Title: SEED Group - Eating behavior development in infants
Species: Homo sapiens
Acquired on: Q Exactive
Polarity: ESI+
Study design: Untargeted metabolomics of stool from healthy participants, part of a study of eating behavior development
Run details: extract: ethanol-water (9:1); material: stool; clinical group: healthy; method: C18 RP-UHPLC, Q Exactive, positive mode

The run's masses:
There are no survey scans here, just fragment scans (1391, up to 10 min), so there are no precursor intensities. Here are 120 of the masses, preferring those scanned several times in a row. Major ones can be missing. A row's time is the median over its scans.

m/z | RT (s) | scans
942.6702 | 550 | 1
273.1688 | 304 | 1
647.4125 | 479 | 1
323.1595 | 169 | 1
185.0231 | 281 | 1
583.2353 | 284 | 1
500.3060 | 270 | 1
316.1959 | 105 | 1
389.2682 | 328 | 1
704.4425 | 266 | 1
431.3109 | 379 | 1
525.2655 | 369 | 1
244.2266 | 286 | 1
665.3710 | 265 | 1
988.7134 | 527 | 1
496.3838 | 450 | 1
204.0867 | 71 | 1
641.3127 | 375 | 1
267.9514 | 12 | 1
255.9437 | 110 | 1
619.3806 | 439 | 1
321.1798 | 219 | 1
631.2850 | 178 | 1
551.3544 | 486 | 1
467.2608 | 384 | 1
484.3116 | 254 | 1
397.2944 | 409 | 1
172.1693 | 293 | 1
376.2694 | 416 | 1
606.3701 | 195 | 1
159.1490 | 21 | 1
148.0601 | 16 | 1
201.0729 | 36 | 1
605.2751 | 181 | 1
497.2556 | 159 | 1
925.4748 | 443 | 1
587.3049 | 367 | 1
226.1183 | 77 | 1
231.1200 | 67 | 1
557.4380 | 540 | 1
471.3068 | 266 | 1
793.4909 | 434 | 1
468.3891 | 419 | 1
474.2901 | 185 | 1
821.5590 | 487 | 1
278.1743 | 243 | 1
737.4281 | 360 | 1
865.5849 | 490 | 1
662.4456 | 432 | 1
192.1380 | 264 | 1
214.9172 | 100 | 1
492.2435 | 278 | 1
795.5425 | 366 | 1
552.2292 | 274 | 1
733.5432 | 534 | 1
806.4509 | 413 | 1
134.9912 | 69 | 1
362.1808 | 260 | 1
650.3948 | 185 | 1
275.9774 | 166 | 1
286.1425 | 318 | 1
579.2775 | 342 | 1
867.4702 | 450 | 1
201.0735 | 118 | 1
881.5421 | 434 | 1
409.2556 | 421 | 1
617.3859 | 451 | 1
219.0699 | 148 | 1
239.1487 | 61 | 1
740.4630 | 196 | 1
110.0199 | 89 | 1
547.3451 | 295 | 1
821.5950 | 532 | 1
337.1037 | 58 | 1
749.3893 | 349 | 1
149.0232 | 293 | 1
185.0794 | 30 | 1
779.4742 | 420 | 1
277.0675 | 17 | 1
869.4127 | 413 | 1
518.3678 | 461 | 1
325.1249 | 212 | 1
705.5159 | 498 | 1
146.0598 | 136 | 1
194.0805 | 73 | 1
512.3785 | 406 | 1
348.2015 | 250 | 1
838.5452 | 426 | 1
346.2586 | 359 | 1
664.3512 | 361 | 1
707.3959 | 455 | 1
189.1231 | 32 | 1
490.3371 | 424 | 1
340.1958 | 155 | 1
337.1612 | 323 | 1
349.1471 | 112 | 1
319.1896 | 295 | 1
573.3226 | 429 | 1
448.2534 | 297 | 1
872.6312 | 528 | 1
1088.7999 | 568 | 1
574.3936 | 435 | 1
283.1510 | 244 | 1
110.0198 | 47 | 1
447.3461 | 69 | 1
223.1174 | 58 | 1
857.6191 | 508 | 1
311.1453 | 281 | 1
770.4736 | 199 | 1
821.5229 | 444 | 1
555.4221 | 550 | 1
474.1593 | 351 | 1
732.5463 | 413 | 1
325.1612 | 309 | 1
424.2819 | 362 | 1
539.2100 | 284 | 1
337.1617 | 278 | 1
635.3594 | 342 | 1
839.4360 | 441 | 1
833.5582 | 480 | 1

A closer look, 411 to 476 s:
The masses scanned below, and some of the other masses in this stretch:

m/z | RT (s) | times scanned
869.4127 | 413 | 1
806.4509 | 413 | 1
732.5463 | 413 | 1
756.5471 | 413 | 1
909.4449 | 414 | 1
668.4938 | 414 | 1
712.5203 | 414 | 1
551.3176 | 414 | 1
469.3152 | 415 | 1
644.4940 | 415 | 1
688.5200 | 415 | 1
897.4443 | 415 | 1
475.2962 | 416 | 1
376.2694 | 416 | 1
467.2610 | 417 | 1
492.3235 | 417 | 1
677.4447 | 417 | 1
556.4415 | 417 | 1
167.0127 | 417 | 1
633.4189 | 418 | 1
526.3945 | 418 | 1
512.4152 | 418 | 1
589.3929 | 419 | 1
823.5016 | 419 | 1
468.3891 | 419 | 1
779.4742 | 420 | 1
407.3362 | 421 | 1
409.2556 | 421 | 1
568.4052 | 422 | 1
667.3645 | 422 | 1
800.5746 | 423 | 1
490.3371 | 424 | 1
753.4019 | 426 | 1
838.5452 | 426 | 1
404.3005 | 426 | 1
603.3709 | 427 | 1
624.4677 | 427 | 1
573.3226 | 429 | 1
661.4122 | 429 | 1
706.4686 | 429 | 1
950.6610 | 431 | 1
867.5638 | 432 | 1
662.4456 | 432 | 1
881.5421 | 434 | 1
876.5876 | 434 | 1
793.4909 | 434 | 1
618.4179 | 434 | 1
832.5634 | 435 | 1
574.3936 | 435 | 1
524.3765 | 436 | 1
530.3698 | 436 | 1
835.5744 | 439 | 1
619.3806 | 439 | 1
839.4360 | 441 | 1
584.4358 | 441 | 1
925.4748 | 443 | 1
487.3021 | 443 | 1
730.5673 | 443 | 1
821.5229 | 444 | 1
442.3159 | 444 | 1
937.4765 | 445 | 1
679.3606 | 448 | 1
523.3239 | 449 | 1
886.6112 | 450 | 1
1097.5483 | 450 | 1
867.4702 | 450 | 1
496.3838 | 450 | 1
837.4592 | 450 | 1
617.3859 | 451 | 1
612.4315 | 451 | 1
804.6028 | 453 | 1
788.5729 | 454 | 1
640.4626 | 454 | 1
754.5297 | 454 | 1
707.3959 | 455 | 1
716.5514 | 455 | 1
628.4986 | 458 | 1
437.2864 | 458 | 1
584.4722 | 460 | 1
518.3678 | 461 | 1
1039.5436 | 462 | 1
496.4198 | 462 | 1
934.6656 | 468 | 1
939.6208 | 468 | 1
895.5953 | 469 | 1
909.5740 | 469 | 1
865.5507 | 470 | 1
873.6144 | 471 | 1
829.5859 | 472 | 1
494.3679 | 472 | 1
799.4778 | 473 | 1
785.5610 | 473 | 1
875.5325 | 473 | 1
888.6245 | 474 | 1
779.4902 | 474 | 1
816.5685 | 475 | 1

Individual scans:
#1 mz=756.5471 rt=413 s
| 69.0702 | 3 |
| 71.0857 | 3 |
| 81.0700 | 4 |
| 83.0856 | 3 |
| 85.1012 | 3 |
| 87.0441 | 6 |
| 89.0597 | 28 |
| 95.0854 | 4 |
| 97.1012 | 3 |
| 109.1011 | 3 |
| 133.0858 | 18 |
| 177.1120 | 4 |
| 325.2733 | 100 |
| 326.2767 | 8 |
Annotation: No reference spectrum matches. No confident formula. Small ions: 89.0597 C4H9O2+, 87.0441 C4H7O2+. Commonly read as 89.0597 (polyethylene glycol unit), though other structures fit.

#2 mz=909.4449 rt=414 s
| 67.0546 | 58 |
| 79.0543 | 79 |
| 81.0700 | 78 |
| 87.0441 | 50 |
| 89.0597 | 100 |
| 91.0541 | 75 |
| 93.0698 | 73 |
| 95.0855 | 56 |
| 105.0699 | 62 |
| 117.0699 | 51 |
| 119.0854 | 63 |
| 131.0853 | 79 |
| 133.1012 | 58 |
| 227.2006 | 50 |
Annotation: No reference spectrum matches. No confident formula. Small ions: 131.0853 C10H11+, 119.0854 C9H11+, 117.0699 C9H9+, 105.0699 C8H9+, 95.0855 C7H11+, 93.0698 C7H9+, 91.0541 C7H7+, 89.0597 C4H9O2+, 87.0441 C4H7O2+, 81.0700 C6H9+, 79.0543 C6H7+, 67.0546 C5H7+. Commonly read as 91.0541 (benzyl or tropylium), 89.0597 (polyethylene glycol unit), though other structures fit.

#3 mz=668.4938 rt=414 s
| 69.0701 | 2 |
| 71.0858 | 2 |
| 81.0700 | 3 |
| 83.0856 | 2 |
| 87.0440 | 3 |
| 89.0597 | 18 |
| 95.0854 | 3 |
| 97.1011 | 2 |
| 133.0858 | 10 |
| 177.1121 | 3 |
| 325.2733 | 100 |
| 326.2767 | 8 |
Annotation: Likely formula C34H66O11 ([M+NH4]+, ion C34H70NO11+). Estimated probability 0.80.
Peak assignments:
  89.0597 C4H9O2+
  325.2733 C20H37O3+

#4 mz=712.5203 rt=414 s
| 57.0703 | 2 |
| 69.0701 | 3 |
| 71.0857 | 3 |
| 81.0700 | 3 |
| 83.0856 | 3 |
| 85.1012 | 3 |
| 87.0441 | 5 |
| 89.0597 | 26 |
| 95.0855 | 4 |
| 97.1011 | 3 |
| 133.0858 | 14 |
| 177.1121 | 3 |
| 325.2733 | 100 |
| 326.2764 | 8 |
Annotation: Likely formula C36H70O12 ([M+NH4]+, ion C36H74NO12+). Estimated probability 0.75.
Peak assignments:
  87.0441 C4H7O2+
  89.0597 C4H9O2+
  325.2733 C20H37O3+

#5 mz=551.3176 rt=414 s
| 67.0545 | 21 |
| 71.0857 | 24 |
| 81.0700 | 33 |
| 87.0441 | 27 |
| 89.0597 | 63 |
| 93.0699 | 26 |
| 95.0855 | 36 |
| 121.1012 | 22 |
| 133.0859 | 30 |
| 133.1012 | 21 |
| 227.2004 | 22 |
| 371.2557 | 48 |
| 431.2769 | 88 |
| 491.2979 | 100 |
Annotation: Likely formula C28H48O9 ([M+Na]+, ion C28H48NaO9+). Another ion of the same compound would help confirm this. Estimated probability 0.78.
Peak assignments:
  67.0545 C5H7+
  71.0857 C5H11+
  81.0700 C6H9+
  87.0441 C4H7O2+
  89.0597 C4H9O2+
  93.0699 C7H9+
  95.0855 C7H11+
  121.1012 C9H13+
  227.2004 C14H27O2+
  371.2557 C22H36NaO3+
  491.2979 C26H44NaO7+ (loss of C2H4O2)

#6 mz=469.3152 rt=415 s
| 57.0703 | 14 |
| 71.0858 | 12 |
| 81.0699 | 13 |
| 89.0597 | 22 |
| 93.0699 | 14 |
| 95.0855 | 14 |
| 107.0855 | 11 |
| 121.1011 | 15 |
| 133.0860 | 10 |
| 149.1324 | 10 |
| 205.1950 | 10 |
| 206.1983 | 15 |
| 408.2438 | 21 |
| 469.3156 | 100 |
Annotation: Best ion formula, uncertain: C26H45O7+. Another ion of the same compound would help confirm this. Estimated probability 0.83.
Peak assignments:
  57.0703 C4H9+
  71.0858 C5H11+
  81.0699 C6H9+
  93.0699 C7H9+
  95.0855 C7H11+
  107.0855 C8H11+
  121.1011 C9H13+
  149.1324 C11H17+
  205.1950 C15H25+
  469.3156 precursor

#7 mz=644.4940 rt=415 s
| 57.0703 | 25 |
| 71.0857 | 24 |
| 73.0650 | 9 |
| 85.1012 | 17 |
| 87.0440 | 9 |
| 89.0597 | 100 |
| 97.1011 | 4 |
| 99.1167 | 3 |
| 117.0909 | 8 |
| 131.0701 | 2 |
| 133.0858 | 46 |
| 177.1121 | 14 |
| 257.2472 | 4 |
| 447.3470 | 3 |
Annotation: Tentatively CCCCCCCCCCCCOCCOCCOCCOCCOCCOCCOCCOCCOCCOCCO or a related isomer (C32H66O11, [M+NH4]+). Estimated probability 0.54.
Peak assignments:
  57.0703 C4H9+
  71.0857 C5H11+
  73.0650 C4H9O+
  85.1012 C6H13+
  87.0440 C4H7O2+
  89.0597 C4H9O2+
  117.0909 C6H13O2+
  177.1121 C8H17O4+
  257.2472 C16H33O2+

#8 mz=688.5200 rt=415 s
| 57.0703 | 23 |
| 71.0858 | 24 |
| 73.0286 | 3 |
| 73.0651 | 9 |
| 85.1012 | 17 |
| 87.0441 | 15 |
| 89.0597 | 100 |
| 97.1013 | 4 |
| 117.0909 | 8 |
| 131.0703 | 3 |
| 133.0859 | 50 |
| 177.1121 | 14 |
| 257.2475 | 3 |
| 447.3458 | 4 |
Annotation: Tentatively CCCCCCCCCCCCOCCOCCOCCOCCOCCOCCOCCOCCOCCOCCOCCO or a related isomer (C34H70O12, [M+NH4]+). Estimated probability 0.56.
Peak assignments:
  57.0703 C4H9+
  71.0858 C5H11+
  73.0651 C4H9O+
  85.1012 C6H13+
  87.0441 C4H7O2+
  89.0597 C4H9O2+
  117.0909 C6H13O2+
  177.1121 C8H17O4+

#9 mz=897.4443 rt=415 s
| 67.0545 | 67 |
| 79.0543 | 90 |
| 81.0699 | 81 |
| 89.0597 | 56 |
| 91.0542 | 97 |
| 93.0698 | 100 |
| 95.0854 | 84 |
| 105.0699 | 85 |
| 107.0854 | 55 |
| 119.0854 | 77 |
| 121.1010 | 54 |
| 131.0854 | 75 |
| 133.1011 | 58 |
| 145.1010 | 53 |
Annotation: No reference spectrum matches. No confident formula. Small ions: 145.1010 C11H13+, 131.0854 C10H11+, 121.1010 C9H13+, 119.0854 C9H11+, 107.0854 C8H11+, 105.0699 C8H9+, 95.0854 C7H11+, 93.0698 C7H9+, 91.0542 C7H7+, 89.0597 C4H9O2+, 81.0699 C6H9+, 79.0543 C6H7+, 67.0545 C5H7+. Commonly read as 91.0542 (benzyl or tropylium), 89.0597 (polyethylene glycol unit), though other structures fit.

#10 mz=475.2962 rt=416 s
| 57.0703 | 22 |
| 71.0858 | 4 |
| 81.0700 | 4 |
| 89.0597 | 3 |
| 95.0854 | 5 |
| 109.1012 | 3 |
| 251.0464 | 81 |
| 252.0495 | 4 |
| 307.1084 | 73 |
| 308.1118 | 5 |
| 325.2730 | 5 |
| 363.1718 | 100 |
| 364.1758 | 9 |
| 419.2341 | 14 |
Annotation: Tentatively bis(2,4-ditert-butylphenyl) hydrogen phosphate, CC(C)(C)c1ccc(OP(=O)(O)Oc2ccc(C(C)(C)C)cc2C(C)(C)C)c(C(C)(C)C)c1 (C28H43O4P, [M+H]+). Estimated probability 0.56.
Ranked candidates for C28H43O4P [M+H]+:
  bis(2,4-ditert-butylphenyl) hydrogen phosphate, CC(C)(C)c1ccc(OP(=O)(O)Oc2ccc(C(C)(C)C)cc2C(C)(C)C)c(C(C)(C)C)c1 0.56
  other 0.44
Peak assignments:
  57.0703 C4H9+
  81.0700 C6H9+
  95.0854 C7H11+
  251.0464 C12H12O4P+
  307.1084 C16H20O4P+
  363.1718 C20H28O4P+
  419.2341 C24H36O4P+ (loss of C4H8)

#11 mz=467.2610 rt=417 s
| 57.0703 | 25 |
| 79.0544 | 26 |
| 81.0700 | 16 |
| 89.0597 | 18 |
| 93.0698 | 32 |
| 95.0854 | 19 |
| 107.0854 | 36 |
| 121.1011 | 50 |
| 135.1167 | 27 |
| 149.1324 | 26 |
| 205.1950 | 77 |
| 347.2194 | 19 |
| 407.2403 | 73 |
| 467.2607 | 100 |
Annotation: Likely formula C23H40O8 ([M+Na]+, ion C23H40NaO8+). Estimated probability 0.78.
Peak assignments:
  57.0703 C4H9+
  79.0544 C6H7+
  81.0700 C6H9+
  89.0597 C4H9O2+
  93.0698 C7H9+
  95.0854 C7H11+
  107.0854 C8H11+
  121.1011 C9H13+
  135.1167 C10H15+
  149.1324 C11H17+
  205.1950 C15H25+
  347.2194 C19H32NaO4+
  407.2403 C21H36NaO6+ (loss of C2H4O2)
  467.2607 precursor

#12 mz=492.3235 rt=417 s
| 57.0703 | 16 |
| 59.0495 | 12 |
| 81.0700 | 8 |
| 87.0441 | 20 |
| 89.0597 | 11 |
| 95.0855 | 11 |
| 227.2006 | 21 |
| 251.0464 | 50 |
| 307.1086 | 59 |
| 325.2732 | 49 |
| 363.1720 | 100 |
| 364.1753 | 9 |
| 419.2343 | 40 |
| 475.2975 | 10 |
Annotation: Appears at about the same time as scan 10, and the two masses fit one molecule, C28H43O4P, as [M+H]+ there and [M+NH4]+ here. That would make the ion C28H47NO4P+.
Ranked candidates for C28H43O4P [M+NH4]+:
  bis(2,4-ditert-butylphenyl) hydrogen phosphate, CC(C)(C)c1ccc(OP(=O)(O)Oc2ccc(C(C)(C)C)cc2C(C)(C)C)c(C(C)(C)C)c1 0.41
  other 0.59
Peak assignments:
  57.0703 C4H9+
  59.0495 C3H7O+
  81.0700 C6H9+
  95.0855 C7H11+
  251.0464 C12H12O4P+
  307.1086 C16H20O4P+
  363.1720 C20H28O4P+
  419.2343 C24H36O4P+ (loss of C4H11N)
  475.2975 C28H44O4P+ (loss of NH3)

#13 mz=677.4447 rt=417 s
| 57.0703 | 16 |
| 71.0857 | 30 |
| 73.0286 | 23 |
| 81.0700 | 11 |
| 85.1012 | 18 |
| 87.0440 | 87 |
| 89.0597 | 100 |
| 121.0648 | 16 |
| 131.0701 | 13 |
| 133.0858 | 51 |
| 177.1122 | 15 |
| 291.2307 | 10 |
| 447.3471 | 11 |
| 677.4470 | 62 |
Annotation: Best ion formula, uncertain: C33H66NaO12+. Another ion of the same compound would help confirm this. Estimated probability 0.58.
Peak assignments:
  57.0703 C4H9+
  71.0857 C5H11+
  73.0286 C3H5O2+
  81.0700 C6H9+
  85.1012 C6H13+
  87.0440 C4H7O2+
  89.0597 C4H9O2+
  121.0648 C8H9O+
  131.0701 C6H11O3+
  177.1122 C8H17O4+
  291.2307 C19H31O2+
  677.4470 precursor

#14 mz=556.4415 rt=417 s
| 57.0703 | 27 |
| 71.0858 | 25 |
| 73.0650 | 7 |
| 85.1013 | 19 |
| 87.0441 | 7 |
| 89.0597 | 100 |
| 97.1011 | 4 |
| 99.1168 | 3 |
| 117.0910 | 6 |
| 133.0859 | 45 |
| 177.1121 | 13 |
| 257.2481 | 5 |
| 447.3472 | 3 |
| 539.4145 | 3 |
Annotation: Likely Octaethylene glycol monododecyl ether, CCCCCCCCCCCCOCCOCCOCCOCCOCCOCCOCCOCCO or a close isomer (C28H58O9, [M+NH4]+). Estimated probability 0.74.
Peak assignments:
  57.0703 C4H9+
  71.0858 C5H11+
  73.0650 C4H9O+
  85.1013 C6H13+
  87.0441 C4H7O2+
  89.0597 C4H9O2+
  117.0910 C6H13O2+
  177.1121 C8H17O4+
  257.2481 C16H33O2+

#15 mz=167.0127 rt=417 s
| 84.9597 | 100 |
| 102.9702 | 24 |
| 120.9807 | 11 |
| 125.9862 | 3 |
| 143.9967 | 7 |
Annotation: Likely inorganic or metal-containing ion. Estimated probability 0.80.

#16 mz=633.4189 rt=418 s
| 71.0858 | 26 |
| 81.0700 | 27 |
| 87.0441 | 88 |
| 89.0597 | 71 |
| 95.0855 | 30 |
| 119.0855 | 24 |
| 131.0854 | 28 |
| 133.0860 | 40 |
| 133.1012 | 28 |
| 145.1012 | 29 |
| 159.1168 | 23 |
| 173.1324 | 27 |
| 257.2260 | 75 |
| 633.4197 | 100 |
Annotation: Best ion formula, uncertain: C31H62NaO11+. Another ion of the same compound would help confirm this. Estimated probability 0.52.
Peak assignments:
  71.0858 C5H11+
  81.0700 C6H9+
  87.0441 C4H7O2+
  89.0597 C4H9O2+
  95.0855 C7H11+
  119.0855 C9H11+
  131.0854 C10H11+
  145.1012 C11H13+
  159.1168 C12H15+
  173.1324 C13H17+
  257.2260 C19H29+
  633.4197 precursor

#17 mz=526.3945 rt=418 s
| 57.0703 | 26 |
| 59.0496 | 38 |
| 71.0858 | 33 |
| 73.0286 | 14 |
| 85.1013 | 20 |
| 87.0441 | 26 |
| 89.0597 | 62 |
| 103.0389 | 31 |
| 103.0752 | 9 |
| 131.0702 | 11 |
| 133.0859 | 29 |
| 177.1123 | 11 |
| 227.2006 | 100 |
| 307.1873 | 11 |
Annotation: Likely formula C26H52O9 ([M+NH4]+, ion C26H56NO9+). A better scan would help confirm this. Estimated probability 0.89.
Peak assignments:
  57.0703 C4H9+
  59.0496 C3H7O+
  71.0858 C5H11+
  73.0286 C3H5O2+
  85.1013 C6H13+
  87.0441 C4H7O2+
  89.0597 C4H9O2+
  103.0389 C4H7O3+
  103.0752 C5H11O2+
  131.0702 C6H11O3+
  177.1123 C8H17O4+
  227.2006 C14H27O2+

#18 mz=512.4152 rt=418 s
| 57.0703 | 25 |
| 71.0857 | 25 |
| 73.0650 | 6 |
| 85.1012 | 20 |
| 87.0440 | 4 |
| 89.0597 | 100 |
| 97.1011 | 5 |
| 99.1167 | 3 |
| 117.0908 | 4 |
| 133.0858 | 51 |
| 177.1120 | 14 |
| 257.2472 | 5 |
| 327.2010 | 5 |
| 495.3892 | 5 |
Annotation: Tentatively Dodecylheptaglycol, CCCCCCCCCCCCOCCOCCOCCOCCOCCOCCOCCO or a related isomer (C26H54O8, [M+NH4]+). Estimated probability 0.54.
Peak assignments:
  57.0703 C4H9+
  71.0857 C5H11+
  73.0650 C4H9O+
  85.1012 C6H13+
  87.0440 C4H7O2+
  89.0597 C4H9O2+
  97.1011 C7H13+
  117.0908 C6H13O2+
  177.1120 C8H17O4+
  257.2472 C16H33O2+
  327.2010 C14H31O8+
  495.3892 C26H55O8+ (loss of NH3)

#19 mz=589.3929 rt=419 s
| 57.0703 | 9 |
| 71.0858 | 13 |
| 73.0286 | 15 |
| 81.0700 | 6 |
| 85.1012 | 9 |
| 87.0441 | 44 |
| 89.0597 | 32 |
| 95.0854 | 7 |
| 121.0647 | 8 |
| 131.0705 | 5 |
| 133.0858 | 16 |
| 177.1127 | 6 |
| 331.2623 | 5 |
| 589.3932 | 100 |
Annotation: Best ion formula, uncertain: C29H58NaO10+. Another ion of the same compound would help confirm this. Estimated probability 0.61.
Peak assignments:
  57.0703 C4H9+
  71.0858 C5H11+
  73.0286 C3H5O2+
  81.0700 C6H9+
  85.1012 C6H13+
  87.0441 C4H7O2+
  89.0597 C4H9O2+
  95.0854 C7H11+
  121.0647 C8H9O+
  131.0705 C6H11O3+
  177.1127 C8H17O4+
  589.3932 precursor

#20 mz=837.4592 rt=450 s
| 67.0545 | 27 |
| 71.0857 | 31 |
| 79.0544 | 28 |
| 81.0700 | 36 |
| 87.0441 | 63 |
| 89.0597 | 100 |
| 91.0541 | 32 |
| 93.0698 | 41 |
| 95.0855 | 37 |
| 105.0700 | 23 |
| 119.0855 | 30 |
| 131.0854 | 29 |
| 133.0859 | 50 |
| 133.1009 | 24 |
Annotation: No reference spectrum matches. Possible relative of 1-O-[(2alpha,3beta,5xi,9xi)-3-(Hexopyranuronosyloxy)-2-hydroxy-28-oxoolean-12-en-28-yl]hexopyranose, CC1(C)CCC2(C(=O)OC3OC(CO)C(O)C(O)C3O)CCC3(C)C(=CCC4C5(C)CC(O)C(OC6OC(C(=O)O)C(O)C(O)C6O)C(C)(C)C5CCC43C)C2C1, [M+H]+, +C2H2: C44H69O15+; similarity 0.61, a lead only. No confident formula. Small ions: 131.0854 C10H11+, 119.0855 C9H11+, 105.0700 C8H9+, 95.0855 C7H11+, 93.0698 C7H9+, 91.0541 C7H7+, 89.0597 C4H9O2+, 87.0441 C4H7O2+, 81.0700 C6H9+, 79.0544 C6H7+, 71.0857 C5H11+, 67.0545 C5H7+. Commonly read as 91.0541 (benzyl or tropylium), 89.0597 (polyethylene glycol unit), though other structures fit.

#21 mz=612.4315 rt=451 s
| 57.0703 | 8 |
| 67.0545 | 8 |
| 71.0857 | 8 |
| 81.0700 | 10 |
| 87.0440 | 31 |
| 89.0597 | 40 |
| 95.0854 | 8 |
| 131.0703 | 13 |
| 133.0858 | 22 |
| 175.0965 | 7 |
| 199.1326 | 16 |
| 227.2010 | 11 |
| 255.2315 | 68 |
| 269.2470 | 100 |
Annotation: Best ion formula, uncertain: C30H62NO11+. Another ion of the same compound would help confirm this. Estimated probability 0.69.
Peak assignments:
  57.0703 C4H9+
  67.0545 C5H7+
  71.0857 C5H11+
  81.0700 C6H9+
  87.0440 C4H7O2+
  89.0597 C4H9O2+
  95.0854 C7H11+
  131.0703 C6H11O3+
  175.0965 C8H15O4+
  199.1326 C11H19O3+
  227.2010 C14H27O2+
  255.2315 C16H31O2+
  269.2470 C17H33O2+

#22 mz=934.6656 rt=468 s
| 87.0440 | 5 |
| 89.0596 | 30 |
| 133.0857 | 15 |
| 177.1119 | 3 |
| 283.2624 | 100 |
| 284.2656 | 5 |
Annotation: Likely CCCCCCCCCCCCCCCC(=O)OCCOCCOCCOCCOCCOCCOCCOCCOCCOCCOCCOCCOCCOCCOCCO or a close isomer (C46H92O17, [M+NH4]+). Estimated probability 0.71. Class: Fatty Acyls.
Peak assignments:
  87.0440 C4H7O2+
  89.0596 C4H9O2+
  283.2624 C18H35O2+

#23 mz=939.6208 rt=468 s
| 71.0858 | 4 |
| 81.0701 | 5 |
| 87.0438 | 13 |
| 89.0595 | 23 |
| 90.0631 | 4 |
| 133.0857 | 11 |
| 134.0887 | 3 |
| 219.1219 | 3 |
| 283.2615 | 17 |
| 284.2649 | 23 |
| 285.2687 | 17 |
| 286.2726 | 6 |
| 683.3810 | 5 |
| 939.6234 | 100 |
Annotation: Comes out with scan 22, and the two masses fit one molecule, C46H92O17, as [M+NH4]+ there and [M+Na]+ here. So this ion is probably C46H92NaO17+.

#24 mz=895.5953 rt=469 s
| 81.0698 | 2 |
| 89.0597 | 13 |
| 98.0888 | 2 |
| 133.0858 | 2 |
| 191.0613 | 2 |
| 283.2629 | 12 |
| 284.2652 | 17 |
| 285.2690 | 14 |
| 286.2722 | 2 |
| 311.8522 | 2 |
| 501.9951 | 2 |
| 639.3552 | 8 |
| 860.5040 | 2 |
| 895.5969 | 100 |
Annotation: Best ion formula, uncertain: C44H88NaO16+. Another ion of the same compound would help confirm this.

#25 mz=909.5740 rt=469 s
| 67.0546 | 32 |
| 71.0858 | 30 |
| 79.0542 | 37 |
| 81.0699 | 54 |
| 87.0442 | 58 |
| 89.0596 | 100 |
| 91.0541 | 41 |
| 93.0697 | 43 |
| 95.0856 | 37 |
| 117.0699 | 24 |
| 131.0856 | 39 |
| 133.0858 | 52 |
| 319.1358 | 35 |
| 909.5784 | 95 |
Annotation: Likely formula C44H86O17 ([M+Na]+, ion C44H86NaO17+). Another ion of the same compound would help confirm this. Estimated probability 0.80.
Peak assignments:
  67.0546 C5H7+
  71.0858 C5H11+
  79.0542 C6H7+
  81.0699 C6H9+
  87.0442 C4H7O2+
  89.0596 C4H9O2+
  91.0541 C7H7+
  93.0697 C7H9+
  95.0856 C7H11+
  117.0699 C9H9+
  131.0856 C10H11+
  319.1358 C12H24NaO8+
  909.5784 precursor

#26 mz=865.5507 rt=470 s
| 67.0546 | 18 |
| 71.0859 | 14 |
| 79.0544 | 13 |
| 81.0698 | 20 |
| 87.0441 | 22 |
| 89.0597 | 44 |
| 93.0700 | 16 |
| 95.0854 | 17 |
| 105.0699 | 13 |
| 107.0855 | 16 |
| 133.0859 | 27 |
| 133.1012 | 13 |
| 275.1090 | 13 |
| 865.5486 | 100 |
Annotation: Likely formula C42H82O16 ([M+Na]+, ion C42H82NaO16+). Estimated probability 0.85. Class: Carboxylic acids and derivatives. Another ion of the same compound would help confirm this.
Peak assignments:
  67.0546 C5H7+
  71.0859 C5H11+
  79.0544 C6H7+
  81.0698 C6H9+
  87.0441 C4H7O2+
  89.0597 C4H9O2+
  93.0700 C7H9+
  95.0854 C7H11+
  105.0699 C8H9+
  107.0855 C8H11+
  275.1090 C10H20NaO7+
  865.5486 precursor

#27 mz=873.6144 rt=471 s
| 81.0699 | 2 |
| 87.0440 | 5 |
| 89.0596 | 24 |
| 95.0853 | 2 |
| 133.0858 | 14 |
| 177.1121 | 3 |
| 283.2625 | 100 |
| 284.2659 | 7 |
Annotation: Tentatively CCCCCCCCCCCCCCCC(=O)OCCOCCOCCOCCOCCOCCOCCOCCOCCOCCOCCOCCOCCOCCO or a related isomer (C44H88O16, [M+H]+). Estimated probability 0.63.
Peak assignments:
  87.0440 C4H7O2+
  89.0596 C4H9O2+
  283.2625 C18H35O2+

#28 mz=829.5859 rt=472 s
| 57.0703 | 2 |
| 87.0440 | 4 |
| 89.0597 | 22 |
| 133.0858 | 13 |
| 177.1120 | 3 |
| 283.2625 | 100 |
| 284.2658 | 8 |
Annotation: Tentatively CCCCCCCCCCCCCCCC(=O)OCCOCCOCCOCCOCCOCCOCCOCCOCCOCCOCCOCCOCCO or a related isomer (C42H84O15, [M+H]+). Estimated probability 0.66.
Peak assignments:
  87.0440 C4H7O2+
  89.0597 C4H9O2+
  283.2625 C18H35O2+

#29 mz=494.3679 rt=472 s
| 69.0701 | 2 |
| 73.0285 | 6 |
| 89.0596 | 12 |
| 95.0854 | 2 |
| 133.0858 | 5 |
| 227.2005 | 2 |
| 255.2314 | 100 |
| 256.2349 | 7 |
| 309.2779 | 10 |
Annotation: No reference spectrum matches. Candidate ion formulas, none certain: C25H52NO8+ 0.81. The first would be C25H48O8 as [M+NH4]+. Assuming C25H52NO8+: fragment formulas: 255.2314 C16H31O2+, 89.0596 C4H9O2+, 73.0285 C3H5O2+.

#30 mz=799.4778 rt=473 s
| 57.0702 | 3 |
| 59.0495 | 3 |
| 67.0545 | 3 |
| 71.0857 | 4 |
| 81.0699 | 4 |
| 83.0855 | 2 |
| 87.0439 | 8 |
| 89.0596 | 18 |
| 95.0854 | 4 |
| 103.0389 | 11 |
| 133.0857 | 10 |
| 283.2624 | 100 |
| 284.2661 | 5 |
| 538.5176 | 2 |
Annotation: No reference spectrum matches. No confident formula. Small ions: 103.0389 C4H7O3+, 89.0596 C4H9O2+, 87.0439 C4H7O2+. Commonly read as 89.0596 (polyethylene glycol unit), though other structures fit.

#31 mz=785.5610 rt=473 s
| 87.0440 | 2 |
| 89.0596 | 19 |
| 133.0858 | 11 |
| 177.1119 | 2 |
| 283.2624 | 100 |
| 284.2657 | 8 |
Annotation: Likely CCCCCCCCCCCCCCCC(=O)OCCOCCOCCOCCOCCOCCOCCOCCOCCOCCOCCOCCO or a close isomer (C40H80O14, [M+H]+). Estimated probability 0.72.
Peak assignments:
  89.0596 C4H9O2+
  283.2624 C18H35O2+

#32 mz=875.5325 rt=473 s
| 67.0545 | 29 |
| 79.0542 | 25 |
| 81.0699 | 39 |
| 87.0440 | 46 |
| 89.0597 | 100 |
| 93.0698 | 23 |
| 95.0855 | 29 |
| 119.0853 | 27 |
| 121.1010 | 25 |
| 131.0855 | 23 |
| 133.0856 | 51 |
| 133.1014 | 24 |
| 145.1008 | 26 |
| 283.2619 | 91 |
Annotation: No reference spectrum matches. No confident formula. Small ions: 145.1008 C11H13+, 131.0855 C10H11+, 121.1010 C9H13+, 119.0853 C9H11+, 95.0855 C7H11+, 93.0698 C7H9+, 89.0597 C4H9O2+, 87.0440 C4H7O2+, 81.0699 C6H9+, 79.0542 C6H7+, 67.0545 C5H7+. Commonly read as 89.0597 (polyethylene glycol unit), though other structures fit.

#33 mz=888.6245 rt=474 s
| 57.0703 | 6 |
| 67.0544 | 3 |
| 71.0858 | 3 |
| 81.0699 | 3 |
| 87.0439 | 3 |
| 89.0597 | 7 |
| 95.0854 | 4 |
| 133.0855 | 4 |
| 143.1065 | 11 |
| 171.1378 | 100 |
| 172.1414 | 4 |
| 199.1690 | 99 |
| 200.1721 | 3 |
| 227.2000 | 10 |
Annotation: Likely formula C44H86O16 ([M+NH4]+, ion C44H90NO16+). Estimated probability 0.75.
Peak assignments:
  57.0703 C4H9+
  89.0597 C4H9O2+
  95.0854 C7H11+
  143.1065 C8H15O2+
  171.1378 C10H19O2+
  199.1690 C12H23O2+
  227.2000 C14H27O2+

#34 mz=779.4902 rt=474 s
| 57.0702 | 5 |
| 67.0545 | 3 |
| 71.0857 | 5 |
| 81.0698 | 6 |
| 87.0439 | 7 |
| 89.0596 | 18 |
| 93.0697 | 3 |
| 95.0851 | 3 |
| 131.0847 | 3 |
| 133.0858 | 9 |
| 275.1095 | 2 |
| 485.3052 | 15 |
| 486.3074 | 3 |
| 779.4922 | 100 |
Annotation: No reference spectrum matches. No confident formula. Small ions: 131.0847 C10H11+, 95.0851 C7H11+, 93.0697 C7H9+, 89.0596 C4H9O2+, 87.0439 C4H7O2+, 81.0698 C6H9+, 71.0857 C5H11+, 67.0545 C5H7+, 57.0702 C4H9+. Commonly read as 89.0596 (polyethylene glycol unit), though other structures fit.

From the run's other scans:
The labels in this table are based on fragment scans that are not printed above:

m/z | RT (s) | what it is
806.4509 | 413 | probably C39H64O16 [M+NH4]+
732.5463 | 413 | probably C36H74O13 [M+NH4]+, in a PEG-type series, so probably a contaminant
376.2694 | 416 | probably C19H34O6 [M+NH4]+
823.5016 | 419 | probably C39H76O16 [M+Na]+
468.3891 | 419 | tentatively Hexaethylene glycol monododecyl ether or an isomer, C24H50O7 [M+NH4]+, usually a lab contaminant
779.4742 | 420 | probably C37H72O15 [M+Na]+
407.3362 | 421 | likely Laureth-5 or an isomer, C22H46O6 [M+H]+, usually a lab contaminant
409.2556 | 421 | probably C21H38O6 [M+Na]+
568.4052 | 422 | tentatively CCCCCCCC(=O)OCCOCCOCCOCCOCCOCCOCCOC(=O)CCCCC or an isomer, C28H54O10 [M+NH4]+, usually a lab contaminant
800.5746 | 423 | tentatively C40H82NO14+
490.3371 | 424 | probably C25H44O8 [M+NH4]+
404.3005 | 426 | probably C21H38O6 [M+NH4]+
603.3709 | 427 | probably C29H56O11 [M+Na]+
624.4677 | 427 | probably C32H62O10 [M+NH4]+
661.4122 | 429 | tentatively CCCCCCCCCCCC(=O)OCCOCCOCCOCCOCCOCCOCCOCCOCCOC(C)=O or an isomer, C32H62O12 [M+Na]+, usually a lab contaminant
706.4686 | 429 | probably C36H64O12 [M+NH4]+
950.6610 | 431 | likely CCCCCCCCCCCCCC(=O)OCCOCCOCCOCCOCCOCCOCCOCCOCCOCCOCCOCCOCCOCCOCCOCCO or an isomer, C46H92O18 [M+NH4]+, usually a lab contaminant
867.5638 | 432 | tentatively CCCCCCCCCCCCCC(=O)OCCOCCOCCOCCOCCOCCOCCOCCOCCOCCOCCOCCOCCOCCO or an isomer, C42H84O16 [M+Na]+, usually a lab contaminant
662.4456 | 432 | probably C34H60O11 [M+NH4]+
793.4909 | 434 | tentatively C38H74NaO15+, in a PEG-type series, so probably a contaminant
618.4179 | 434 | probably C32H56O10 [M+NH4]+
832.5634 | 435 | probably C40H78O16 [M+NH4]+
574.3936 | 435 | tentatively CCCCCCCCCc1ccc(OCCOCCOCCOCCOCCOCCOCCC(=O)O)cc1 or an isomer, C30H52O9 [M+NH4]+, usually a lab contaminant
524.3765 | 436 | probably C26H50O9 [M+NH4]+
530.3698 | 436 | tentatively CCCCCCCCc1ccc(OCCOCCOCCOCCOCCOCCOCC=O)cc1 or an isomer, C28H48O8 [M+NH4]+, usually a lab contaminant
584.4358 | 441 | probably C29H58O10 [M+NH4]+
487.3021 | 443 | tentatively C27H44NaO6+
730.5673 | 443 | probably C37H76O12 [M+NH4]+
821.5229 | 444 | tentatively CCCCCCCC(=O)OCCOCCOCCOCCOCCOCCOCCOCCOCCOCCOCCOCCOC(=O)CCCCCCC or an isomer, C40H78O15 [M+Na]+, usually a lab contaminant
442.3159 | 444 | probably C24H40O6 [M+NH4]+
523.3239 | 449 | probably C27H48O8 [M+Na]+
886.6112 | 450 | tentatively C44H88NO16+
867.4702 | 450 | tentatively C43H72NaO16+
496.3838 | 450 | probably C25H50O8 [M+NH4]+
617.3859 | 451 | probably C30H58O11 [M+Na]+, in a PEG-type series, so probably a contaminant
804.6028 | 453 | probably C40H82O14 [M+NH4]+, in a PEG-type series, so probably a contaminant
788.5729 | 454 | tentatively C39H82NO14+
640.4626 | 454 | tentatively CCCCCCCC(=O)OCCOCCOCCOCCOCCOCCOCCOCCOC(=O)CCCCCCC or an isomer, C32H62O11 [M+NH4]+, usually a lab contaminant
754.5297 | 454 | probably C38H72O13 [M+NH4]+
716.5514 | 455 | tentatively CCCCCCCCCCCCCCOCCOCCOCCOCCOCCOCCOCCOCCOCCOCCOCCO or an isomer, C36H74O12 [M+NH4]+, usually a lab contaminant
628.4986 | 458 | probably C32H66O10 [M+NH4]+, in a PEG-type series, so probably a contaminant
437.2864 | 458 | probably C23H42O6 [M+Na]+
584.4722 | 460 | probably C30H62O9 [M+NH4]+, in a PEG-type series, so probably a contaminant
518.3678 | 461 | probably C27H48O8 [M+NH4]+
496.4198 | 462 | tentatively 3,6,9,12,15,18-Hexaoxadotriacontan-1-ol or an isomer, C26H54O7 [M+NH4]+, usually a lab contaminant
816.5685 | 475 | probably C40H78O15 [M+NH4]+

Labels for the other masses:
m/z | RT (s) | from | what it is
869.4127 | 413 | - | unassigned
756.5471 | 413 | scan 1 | unassigned
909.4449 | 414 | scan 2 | unassigned
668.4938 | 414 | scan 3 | probably C34H66O11 [M+NH4]+
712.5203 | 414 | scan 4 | probably C36H70O12 [M+NH4]+
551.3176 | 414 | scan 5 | probably C28H48O9 [M+Na]+
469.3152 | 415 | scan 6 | tentatively C26H45O7+
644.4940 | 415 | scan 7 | tentatively CCCCCCCCCCCCOCCOCCOCCOCCOCCOCCOCCOCCOCCOCCO or an isomer, C32H66O11 [M+NH4]+, usually a lab contaminant
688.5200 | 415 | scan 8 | tentatively CCCCCCCCCCCCOCCOCCOCCOCCOCCOCCOCCOCCOCCOCCOCCO or an isomer, C34H70O12 [M+NH4]+, usually a lab contaminant
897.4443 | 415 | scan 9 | unassigned
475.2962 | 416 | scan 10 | tentatively bis(2,4-ditert-butylphenyl) hydrogen phosphate, C28H43O4P [M+H]+, usually a lab contaminant
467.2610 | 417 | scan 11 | probably C23H40O8 [M+Na]+
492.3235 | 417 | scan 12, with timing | probably [M+NH4]+ of the molecule that gives 475.2962 (C28H43O4P), usually a lab contaminant
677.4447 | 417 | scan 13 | tentatively C33H66NaO12+
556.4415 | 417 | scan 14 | likely Octaethylene glycol monododecyl ether or an isomer, C28H58O9 [M+NH4]+, usually a lab contaminant
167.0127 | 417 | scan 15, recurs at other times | probably an inorganic or metal-containing ion (perhaps background, or a peak's tail)
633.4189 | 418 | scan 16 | tentatively C31H62NaO11+
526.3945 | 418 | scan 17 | probably C26H52O9 [M+NH4]+
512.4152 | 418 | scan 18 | tentatively Dodecylheptaglycol or an isomer, C26H54O8 [M+NH4]+, usually a lab contaminant
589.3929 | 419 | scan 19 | tentatively C29H58NaO10+
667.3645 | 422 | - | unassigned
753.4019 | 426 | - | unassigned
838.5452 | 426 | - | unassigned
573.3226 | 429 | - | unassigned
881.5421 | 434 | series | probably an ethoxylated polymer, in a series with steps of C2H4O
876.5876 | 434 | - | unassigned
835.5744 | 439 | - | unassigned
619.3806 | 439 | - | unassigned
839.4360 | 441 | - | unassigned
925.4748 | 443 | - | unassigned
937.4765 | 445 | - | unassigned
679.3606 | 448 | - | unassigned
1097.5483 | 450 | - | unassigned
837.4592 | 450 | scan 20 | unassigned
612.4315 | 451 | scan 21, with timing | probably [M+NH4]+ of the molecule that gives 617.3859 (C30H58O11), in a PEG-type series, so probably a contaminant
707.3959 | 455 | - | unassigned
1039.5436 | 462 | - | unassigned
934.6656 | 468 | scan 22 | likely CCCCCCCCCCCCCCCC(=O)OCCOCCOCCOCCOCCOCCOCCOCCOCCOCCOCCOCCOCCOCCOCCO or an isomer, C46H92O17 [M+NH4]+, usually a lab contaminant
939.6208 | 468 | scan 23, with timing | probably [M+Na]+ of the molecule that gives 934.6656 (C46H92O17), usually a lab contaminant
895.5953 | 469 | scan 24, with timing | probably [M+Na]+ of the molecule that gives 873.6144 (C44H88O16), usually a lab contaminant
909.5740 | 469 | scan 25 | probably C44H86O17 [M+Na]+
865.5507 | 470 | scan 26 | probably C42H82O16 [M+Na]+
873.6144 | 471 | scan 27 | tentatively CCCCCCCCCCCCCCCC(=O)OCCOCCOCCOCCOCCOCCOCCOCCOCCOCCOCCOCCOCCOCCO or an isomer, C44H88O16 [M+H]+, usually a lab contaminant
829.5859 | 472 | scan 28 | tentatively CCCCCCCCCCCCCCCC(=O)OCCOCCOCCOCCOCCOCCOCCOCCOCCOCCOCCOCCOCCO or an isomer, C42H84O15 [M+H]+, usually a lab contaminant
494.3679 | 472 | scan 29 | unassigned
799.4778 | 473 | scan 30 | unassigned
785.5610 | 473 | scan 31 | likely CCCCCCCCCCCCCCCC(=O)OCCOCCOCCOCCOCCOCCOCCOCCOCCOCCOCCOCCO or an isomer, C40H80O14 [M+H]+, usually a lab contaminant
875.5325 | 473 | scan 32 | unassigned
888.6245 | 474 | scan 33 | probably C44H86O16 [M+NH4]+
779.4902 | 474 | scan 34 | unassigned

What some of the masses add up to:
- At 416 s, 2 masses probably come from one molecule, tentatively bis(2,4-ditert-butylphenyl) hydrogen phosphate (C28H43O4P), usually a lab contaminant: 475.2962 [M+H]+ and 492.3235 [M+NH4]+.
- At 451 s, 2 masses probably come from one molecule, C30H58O11, in a PEG-type series, so probably a contaminant: 617.3859 [M+Na]+ and 612.4315 [M+NH4]+.
- At 468 s, 2 masses probably come from one molecule, likely CCCCCCCCCCCCCCCC(=O)OCCOCCOCCOCCOCCOCCOCCOCCOCCOCCOCCOCCOCCOCCOCCO or an isomer (C46H92O17), usually a lab contaminant: 934.6656 [M+NH4]+ and 939.6208 [M+Na]+.
- At 471 s, 2 masses probably come from one molecule, tentatively CCCCCCCCCCCCCCCC(=O)OCCOCCOCCOCCOCCOCCOCCOCCOCCOCCOCCOCCOCCOCCO or an isomer (C44H88O16), usually a lab contaminant: 873.6144 [M+H]+ and 895.5953 [M+Na]+.